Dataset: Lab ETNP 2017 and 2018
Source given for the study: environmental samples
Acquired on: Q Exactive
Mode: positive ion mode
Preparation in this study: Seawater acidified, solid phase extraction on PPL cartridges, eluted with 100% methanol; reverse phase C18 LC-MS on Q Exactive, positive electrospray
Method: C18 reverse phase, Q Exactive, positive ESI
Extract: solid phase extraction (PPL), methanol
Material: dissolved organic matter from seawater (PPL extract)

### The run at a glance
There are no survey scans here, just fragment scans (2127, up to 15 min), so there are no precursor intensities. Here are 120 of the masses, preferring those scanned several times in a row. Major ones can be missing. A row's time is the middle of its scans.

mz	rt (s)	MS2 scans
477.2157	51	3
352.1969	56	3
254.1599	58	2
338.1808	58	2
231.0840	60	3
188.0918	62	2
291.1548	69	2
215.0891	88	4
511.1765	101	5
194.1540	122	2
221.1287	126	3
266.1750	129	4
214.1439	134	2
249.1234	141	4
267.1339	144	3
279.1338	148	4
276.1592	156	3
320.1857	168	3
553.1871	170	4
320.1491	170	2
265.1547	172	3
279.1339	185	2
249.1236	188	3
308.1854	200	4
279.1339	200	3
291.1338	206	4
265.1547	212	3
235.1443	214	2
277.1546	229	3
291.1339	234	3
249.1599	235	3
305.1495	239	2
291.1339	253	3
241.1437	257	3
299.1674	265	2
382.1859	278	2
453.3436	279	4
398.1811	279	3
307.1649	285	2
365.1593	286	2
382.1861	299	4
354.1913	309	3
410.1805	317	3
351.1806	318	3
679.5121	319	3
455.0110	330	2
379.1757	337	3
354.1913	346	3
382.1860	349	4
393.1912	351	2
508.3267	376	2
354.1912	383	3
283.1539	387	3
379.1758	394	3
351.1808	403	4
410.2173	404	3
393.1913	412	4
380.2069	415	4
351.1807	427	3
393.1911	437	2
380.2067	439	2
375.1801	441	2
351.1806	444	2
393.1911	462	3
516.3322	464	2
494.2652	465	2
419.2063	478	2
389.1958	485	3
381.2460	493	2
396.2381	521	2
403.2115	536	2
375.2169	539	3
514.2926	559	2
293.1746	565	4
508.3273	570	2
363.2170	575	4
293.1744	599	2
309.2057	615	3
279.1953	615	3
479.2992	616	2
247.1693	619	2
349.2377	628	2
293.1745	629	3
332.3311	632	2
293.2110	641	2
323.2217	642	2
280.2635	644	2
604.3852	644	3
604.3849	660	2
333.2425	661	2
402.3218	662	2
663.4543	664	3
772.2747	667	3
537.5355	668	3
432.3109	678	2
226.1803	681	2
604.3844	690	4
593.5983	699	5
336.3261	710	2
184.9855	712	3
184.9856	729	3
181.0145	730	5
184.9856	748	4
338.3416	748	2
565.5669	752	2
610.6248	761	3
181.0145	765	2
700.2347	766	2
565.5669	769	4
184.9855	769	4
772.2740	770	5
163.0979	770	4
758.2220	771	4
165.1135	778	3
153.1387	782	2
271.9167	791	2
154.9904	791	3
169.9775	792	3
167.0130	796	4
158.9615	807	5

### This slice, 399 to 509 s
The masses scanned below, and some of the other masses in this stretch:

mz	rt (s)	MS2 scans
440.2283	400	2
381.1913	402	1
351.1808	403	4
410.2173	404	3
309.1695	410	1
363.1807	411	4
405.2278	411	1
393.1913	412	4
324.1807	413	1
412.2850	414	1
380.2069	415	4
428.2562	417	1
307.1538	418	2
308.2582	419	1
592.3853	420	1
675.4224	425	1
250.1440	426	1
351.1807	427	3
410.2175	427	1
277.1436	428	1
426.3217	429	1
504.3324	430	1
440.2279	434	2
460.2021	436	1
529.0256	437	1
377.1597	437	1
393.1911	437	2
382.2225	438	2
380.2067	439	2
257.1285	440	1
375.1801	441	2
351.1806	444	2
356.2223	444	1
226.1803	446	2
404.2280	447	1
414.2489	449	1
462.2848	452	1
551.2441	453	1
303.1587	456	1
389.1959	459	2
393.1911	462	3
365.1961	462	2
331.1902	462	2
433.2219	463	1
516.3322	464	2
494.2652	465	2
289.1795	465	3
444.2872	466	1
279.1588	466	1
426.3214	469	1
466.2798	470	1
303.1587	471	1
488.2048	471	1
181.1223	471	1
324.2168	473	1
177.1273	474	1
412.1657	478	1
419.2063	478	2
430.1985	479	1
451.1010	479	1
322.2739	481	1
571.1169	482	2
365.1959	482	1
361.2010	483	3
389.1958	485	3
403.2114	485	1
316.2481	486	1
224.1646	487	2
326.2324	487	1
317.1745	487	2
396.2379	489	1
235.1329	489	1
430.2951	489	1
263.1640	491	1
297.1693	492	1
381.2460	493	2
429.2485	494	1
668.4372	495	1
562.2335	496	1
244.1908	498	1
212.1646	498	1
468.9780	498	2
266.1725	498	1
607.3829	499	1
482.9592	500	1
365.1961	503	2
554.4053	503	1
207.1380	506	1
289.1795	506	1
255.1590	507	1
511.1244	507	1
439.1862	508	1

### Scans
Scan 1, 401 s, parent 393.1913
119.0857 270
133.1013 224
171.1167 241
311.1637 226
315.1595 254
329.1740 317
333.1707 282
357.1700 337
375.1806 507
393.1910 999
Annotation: The ion is C21H29O7+.

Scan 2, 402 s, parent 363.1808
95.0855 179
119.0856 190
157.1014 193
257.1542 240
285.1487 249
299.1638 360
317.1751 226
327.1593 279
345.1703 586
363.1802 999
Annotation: Assigned product ions: 345.1703 C20H25O5+, 327.1593 C20H23O4+, 299.1638 C19H23O3+, 285.1487 C18H21O3+. The ion is C20H27O6+.

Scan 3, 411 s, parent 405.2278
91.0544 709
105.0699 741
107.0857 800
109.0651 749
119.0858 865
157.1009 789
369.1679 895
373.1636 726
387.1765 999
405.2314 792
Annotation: Fragments: 119.0858 C9H11+, 107.0857 C8H11+. C23H33O6+; most likely C23H32O6 as [M+H]+. No structure assigned.

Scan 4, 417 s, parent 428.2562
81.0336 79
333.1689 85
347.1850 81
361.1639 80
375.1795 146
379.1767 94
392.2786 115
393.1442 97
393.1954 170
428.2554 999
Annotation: Precursor loses HCl to 392.2786. Low-mass fragments fit 81.0336 C5H5O+. No confident formula. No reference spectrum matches.

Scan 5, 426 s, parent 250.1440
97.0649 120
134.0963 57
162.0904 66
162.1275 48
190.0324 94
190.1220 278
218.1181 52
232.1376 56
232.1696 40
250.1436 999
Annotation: The ion is C14H20NO3+.

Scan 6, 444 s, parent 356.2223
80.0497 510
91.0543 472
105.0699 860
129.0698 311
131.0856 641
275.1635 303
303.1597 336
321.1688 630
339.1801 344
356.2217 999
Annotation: Peaks explained: 131.0856 C10H11+, 105.0699 C8H9+, 91.0543 C7H7+, 80.0497 C5H6N+. Best ion formula, uncertain: C22H30NO3+.

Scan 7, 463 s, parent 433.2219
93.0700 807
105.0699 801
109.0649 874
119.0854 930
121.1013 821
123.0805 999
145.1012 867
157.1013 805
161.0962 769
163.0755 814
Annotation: Fragments: 123.0805 C8H11O+, 119.0854 C9H11+, 109.0649 C7H9O+. C24H33O7+; most likely C24H32O7 as [M+H]+. No structure assigned.

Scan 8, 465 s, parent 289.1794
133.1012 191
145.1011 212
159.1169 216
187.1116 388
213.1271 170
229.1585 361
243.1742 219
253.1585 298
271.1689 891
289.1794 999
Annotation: Fragments: 271.1689 C18H23O2+, 229.1585 C16H21O+, 187.1116 C13H15O+. The ion is C18H25O3+.

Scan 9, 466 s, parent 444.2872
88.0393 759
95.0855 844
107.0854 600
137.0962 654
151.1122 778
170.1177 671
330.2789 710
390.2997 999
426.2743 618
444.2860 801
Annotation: Low-mass fragments fit 170.1177 C9H16NO2+, 151.1122 C10H15O+, 137.0962 C9H13O+, 95.0855 C7H11+, 88.0393 C3H6NO2+. Tentative formulas, best first: C24H43ClNO4+, score 0.08. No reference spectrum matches.

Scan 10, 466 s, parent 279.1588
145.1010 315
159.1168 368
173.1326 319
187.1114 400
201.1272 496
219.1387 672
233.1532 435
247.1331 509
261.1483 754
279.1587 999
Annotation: Fragment formulas: 261.1483 C16H21O3+, 219.1387 C14H19O2+. The ion is C16H23O4+.

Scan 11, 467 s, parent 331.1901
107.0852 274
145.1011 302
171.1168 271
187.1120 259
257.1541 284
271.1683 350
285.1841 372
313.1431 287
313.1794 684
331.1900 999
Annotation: Peaks explained: 313.1794 C20H25O3+, 285.1841 C19H25O2+, 271.1683 C18H23O2+. The ion is C20H27O4+.

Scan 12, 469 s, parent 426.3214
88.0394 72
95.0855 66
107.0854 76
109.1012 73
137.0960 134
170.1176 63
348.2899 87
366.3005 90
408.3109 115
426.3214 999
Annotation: Fragments: 408.3109 C24H42NO4+, 137.0960 C9H13O+. The ion is C24H44NO5+.

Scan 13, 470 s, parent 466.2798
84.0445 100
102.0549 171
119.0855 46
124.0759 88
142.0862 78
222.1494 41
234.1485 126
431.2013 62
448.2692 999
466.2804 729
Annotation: Fragments: 448.2692 C25H38NO6+, 102.0549 C4H8NO2+. The ion is C25H40NO7+.

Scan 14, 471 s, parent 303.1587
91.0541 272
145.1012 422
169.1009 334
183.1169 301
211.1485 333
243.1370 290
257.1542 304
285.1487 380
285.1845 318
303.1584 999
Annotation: Fragments: 285.1487 C18H21O3+, 257.1542 C17H21O2+, 243.1370 C16H19O2+, 211.1485 C16H19+, 183.1169 C14H15+, 169.1009 C13H13+. The ion is C18H23O4+.

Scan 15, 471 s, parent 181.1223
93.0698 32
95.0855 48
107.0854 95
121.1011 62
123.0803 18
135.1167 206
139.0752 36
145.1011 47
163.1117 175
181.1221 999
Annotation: The precursor loses H2O (water) to 163.1117, CH2O2 (formic acid (or H2O + CO)) to 135.1167, C3H6O2 (methyl acetate or propionic acid) to 107.0854. [M+H]+ of Dihydroactinidiolide (C11H16O2); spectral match. CC1(C)CCCC2(C)OC(=O)C=C12

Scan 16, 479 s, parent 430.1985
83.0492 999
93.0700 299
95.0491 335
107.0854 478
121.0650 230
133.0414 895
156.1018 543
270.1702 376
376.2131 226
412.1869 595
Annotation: Precursor loses H2O to 412.1869. Tentative formulas, best first: C20H33NO7P+, score 0.72. Top candidate: [M+H]+ of C20H32NO7P. Assuming C20H33NO7P+: assigned ions: 412.1869 C20H31NO6P+, 156.1018 C8H14NO2+, 83.0492 C5H7O+. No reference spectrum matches.

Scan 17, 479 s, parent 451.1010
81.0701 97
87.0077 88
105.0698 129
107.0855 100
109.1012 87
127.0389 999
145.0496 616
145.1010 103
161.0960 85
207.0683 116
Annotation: Low-mass fragments fit 145.0496 C6H9O4+, 127.0389 C6H7O3+, 107.0855 C8H11+, 105.0698 C8H9+, 81.0701 C6H9+. No confident formula. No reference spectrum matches.

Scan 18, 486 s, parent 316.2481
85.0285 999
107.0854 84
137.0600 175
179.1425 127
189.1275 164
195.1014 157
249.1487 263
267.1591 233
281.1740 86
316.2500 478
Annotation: Assigned product ions: 137.0600 C8H9O2+, 107.0854 C8H11+, 85.0285 C4H5O2+. Best ion formula, uncertain: C17H34NO4+.

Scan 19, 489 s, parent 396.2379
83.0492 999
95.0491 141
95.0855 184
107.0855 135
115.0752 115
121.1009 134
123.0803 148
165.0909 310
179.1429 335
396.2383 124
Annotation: Peaks explained: 179.1429 C12H19O+, 165.0909 C10H13O2+, 123.0803 C8H11O+, 95.0855 C7H11+, 95.0491 C6H7O+, 83.0492 C5H7O+. The ion is C21H34NO6+.

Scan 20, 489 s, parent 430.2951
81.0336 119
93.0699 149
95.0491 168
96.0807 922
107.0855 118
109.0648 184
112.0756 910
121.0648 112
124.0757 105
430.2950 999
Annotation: Fragments: 112.0756 C6H10NO+, 109.0648 C7H9O+, 96.0807 C6H10N+, 95.0491 C6H7O+, 93.0699 C7H9+, 81.0336 C5H5O+. The ion is C26H40NO4+.

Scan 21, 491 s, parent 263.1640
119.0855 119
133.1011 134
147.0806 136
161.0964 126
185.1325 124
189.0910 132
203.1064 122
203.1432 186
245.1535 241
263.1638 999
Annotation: Peaks explained: 245.1535 C16H21O2+, 203.1432 C14H19O+. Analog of parthenolide (C=C1C(=O)OC2C1CCC(C)=CCCC1(C)OC21); mass difference +14.0157, +CH2. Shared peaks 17, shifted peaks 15. Ion C16H23O3+, neutral C16H22O3. The scaffold is a hypothesis.

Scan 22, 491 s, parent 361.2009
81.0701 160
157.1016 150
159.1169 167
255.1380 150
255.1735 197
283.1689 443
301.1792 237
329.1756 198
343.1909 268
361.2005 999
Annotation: Assigned ions: 343.1909 C21H27O4+, 329.1756 C20H25O4+, 301.1792 C19H25O3+, 283.1689 C19H23O2+, 255.1735 C18H23O+, 159.1169 C12H15+. The ion is C21H29O5+.

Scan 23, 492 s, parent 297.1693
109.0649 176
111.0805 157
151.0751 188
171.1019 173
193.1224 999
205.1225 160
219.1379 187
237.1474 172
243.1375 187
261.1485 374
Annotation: Fragment formulas: 261.1485 C16H21O3+, 243.1375 C16H19O2+, 219.1379 C14H19O2+, 193.1224 C12H17O2+, 151.0751 C9H11O2+, 109.0649 C7H9O+. The ion is C16H25O5+.

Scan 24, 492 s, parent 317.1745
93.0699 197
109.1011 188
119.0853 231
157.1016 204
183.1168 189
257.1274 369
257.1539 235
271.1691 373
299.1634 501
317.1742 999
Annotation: Assigned product ions: 299.1634 C19H23O3+, 271.1691 C18H23O2+, 257.1539 C17H21O2+, 119.0853 C9H11+. The ion is C19H25O4+.

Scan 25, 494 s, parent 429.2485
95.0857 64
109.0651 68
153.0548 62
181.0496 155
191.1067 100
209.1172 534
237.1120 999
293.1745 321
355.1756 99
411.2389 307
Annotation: Assigned ions: 411.2389 C22H35O7+, 293.1745 C17H25O4+, 237.1120 C13H17O4+, 209.1172 C12H17O3+. The ion is C22H37O8+.

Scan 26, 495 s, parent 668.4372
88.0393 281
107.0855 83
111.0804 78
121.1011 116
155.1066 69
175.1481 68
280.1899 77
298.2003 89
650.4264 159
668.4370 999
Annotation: Fragments: 650.4264 C36H60NO9+, 88.0393 C3H6NO2+. The ion is C36H62NO10+.

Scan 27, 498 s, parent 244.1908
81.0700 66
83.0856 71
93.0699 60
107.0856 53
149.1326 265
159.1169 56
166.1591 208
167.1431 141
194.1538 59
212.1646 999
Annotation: Assigned product ions: 212.1646 C12H22NO2+, 149.1326 C11H17+. C13H26NO3+; most likely C13H25NO3 as [M+H]+. No structure assigned.

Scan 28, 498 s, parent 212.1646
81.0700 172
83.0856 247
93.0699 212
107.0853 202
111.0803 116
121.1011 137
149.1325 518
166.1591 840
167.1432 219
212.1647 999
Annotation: Assigned product ions: 167.1432 C11H19O+, 166.1591 C11H20N+, 149.1325 C11H17+, 107.0853 C8H11+, 93.0699 C7H9+, 83.0856 C6H11+. The ion is C12H22NO2+.

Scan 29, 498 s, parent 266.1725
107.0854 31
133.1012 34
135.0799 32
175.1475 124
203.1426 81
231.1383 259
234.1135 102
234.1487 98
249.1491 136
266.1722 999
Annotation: Appears at about the same time as scan 27, and the two masses fit one molecule, C13H25NO3, as [M+H]+ there and [M+Na]+ here. The ion is then C13H25NNaO3+.

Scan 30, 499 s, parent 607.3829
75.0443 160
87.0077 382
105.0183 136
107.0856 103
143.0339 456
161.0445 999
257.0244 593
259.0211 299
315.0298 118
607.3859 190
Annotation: Low-mass fragments fit 161.0445 C6H9O5+, 143.0339 C6H7O4+, 105.0183 C3H5O4+, 87.0077 C3H3O3+, 75.0443 C3H7O2+. No confident formula. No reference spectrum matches.

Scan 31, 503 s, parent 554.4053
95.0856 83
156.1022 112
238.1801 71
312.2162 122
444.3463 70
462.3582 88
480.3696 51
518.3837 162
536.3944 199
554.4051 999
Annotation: Fragments: 536.3944 C31H54NO6+, 518.3837 C31H52NO5+, 312.2162 C17H30NO4+, 156.1022 C8H14NO2+. C31H56NO7+; most likely C31H55NO7 as [M+H]+. No structure assigned.

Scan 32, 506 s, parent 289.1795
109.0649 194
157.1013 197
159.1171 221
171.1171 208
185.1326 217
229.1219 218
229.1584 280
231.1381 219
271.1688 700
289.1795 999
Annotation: Assigned product ions: 271.1688 C18H23O2+, 229.1584 C16H21O+. The ion is C18H25O3+.

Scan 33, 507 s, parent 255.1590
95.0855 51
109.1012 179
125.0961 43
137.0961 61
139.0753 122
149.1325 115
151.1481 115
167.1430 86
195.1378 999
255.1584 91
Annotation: Assigned ions: 195.1378 C12H19O2+, 149.1325 C11H17+, 139.0753 C8H11O2+, 109.1012 C8H13+. The ion is C14H23O4+.

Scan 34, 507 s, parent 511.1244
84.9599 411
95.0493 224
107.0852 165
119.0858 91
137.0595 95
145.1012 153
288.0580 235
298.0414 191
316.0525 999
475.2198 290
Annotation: Low-mass fragments fit 119.0858 C9H11+, 107.0852 C8H11+, 95.0493 C6H7O+. No confident formula. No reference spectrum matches.

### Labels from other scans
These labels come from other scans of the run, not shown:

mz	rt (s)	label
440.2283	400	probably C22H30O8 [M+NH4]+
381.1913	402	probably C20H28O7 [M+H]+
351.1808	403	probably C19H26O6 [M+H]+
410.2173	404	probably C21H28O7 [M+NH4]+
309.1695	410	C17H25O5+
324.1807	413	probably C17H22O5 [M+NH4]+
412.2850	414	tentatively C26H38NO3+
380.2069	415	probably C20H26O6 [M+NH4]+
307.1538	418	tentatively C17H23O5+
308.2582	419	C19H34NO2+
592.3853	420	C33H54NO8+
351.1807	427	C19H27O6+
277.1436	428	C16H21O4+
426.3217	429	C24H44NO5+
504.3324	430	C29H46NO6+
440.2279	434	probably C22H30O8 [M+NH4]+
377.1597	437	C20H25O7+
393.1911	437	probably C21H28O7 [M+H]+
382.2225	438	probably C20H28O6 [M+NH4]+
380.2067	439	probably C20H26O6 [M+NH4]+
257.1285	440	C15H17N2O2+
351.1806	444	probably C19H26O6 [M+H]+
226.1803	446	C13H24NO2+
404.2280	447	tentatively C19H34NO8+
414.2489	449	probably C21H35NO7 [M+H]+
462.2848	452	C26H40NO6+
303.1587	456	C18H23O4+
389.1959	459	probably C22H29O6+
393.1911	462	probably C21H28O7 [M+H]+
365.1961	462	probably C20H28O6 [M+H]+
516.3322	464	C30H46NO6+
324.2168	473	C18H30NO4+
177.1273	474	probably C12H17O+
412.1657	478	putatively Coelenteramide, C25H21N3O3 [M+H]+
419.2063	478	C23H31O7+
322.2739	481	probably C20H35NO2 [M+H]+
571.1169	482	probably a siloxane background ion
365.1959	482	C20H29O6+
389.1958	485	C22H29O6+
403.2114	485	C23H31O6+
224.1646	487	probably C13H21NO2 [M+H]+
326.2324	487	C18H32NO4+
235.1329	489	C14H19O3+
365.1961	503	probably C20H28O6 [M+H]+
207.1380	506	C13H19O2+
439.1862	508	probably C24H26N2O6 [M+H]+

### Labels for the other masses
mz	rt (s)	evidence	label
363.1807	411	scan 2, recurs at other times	C20H27O6+ (perhaps background, or a peak's tail)
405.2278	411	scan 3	probably C23H32O6 [M+H]+
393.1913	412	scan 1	C21H29O7+
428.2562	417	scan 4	unlabelled
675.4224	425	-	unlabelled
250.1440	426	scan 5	C14H20NO3+
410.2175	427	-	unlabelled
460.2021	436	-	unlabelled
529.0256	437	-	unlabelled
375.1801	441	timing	probably [M+H-H2O]+ of the molecule that gives 393.1911 (C21H28O7)
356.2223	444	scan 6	tentatively C22H30NO3+
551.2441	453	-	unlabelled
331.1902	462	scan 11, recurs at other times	C20H27O4+ (perhaps background, or a peak's tail)
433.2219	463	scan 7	probably C24H32O7 [M+H]+
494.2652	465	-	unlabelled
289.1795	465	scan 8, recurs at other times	C18H25O3+ (perhaps background, or a peak's tail)
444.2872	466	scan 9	unlabelled
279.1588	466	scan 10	C16H23O4+
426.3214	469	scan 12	C24H44NO5+
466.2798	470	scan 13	C25H40NO7+
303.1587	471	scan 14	C18H23O4+
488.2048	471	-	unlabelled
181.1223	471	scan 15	putatively Dihydroactinidiolide, C11H16O2 [M+H]+
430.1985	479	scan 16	unlabelled
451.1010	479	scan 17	unlabelled
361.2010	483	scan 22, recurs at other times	C21H29O5+ (perhaps background, or a peak's tail)
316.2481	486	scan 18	tentatively C17H34NO4+
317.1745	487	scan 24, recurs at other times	C19H25O4+ (perhaps background, or a peak's tail)
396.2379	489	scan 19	C21H34NO6+
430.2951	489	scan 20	C26H40NO4+
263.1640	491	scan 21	C16H23O3+
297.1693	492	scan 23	C16H25O5+
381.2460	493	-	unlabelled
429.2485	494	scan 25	C22H37O8+
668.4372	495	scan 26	C36H62NO10+
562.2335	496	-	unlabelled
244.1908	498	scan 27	probably C13H25NO3 [M+H]+
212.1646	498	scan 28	C12H22NO2+
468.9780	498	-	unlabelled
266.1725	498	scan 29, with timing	probably [M+Na]+ of the molecule that gives 244.1908 (C13H25NO3)
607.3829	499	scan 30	unlabelled
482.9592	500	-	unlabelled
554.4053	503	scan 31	probably C31H55NO7 [M+H]+
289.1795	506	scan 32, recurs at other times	C18H25O3+ (perhaps background, or a peak's tail)
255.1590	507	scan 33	C14H23O4+
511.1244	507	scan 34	unlabelled

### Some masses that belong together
- At 437 s, 2 masses probably come from one molecule, C21H28O7: 393.1911 [M+H]+ and 375.1801 [M+H-H2O]+.
- At 498 s, 2 masses probably come from one molecule, C13H25NO3: 244.1908 [M+H]+ and 266.1725 [M+Na]+.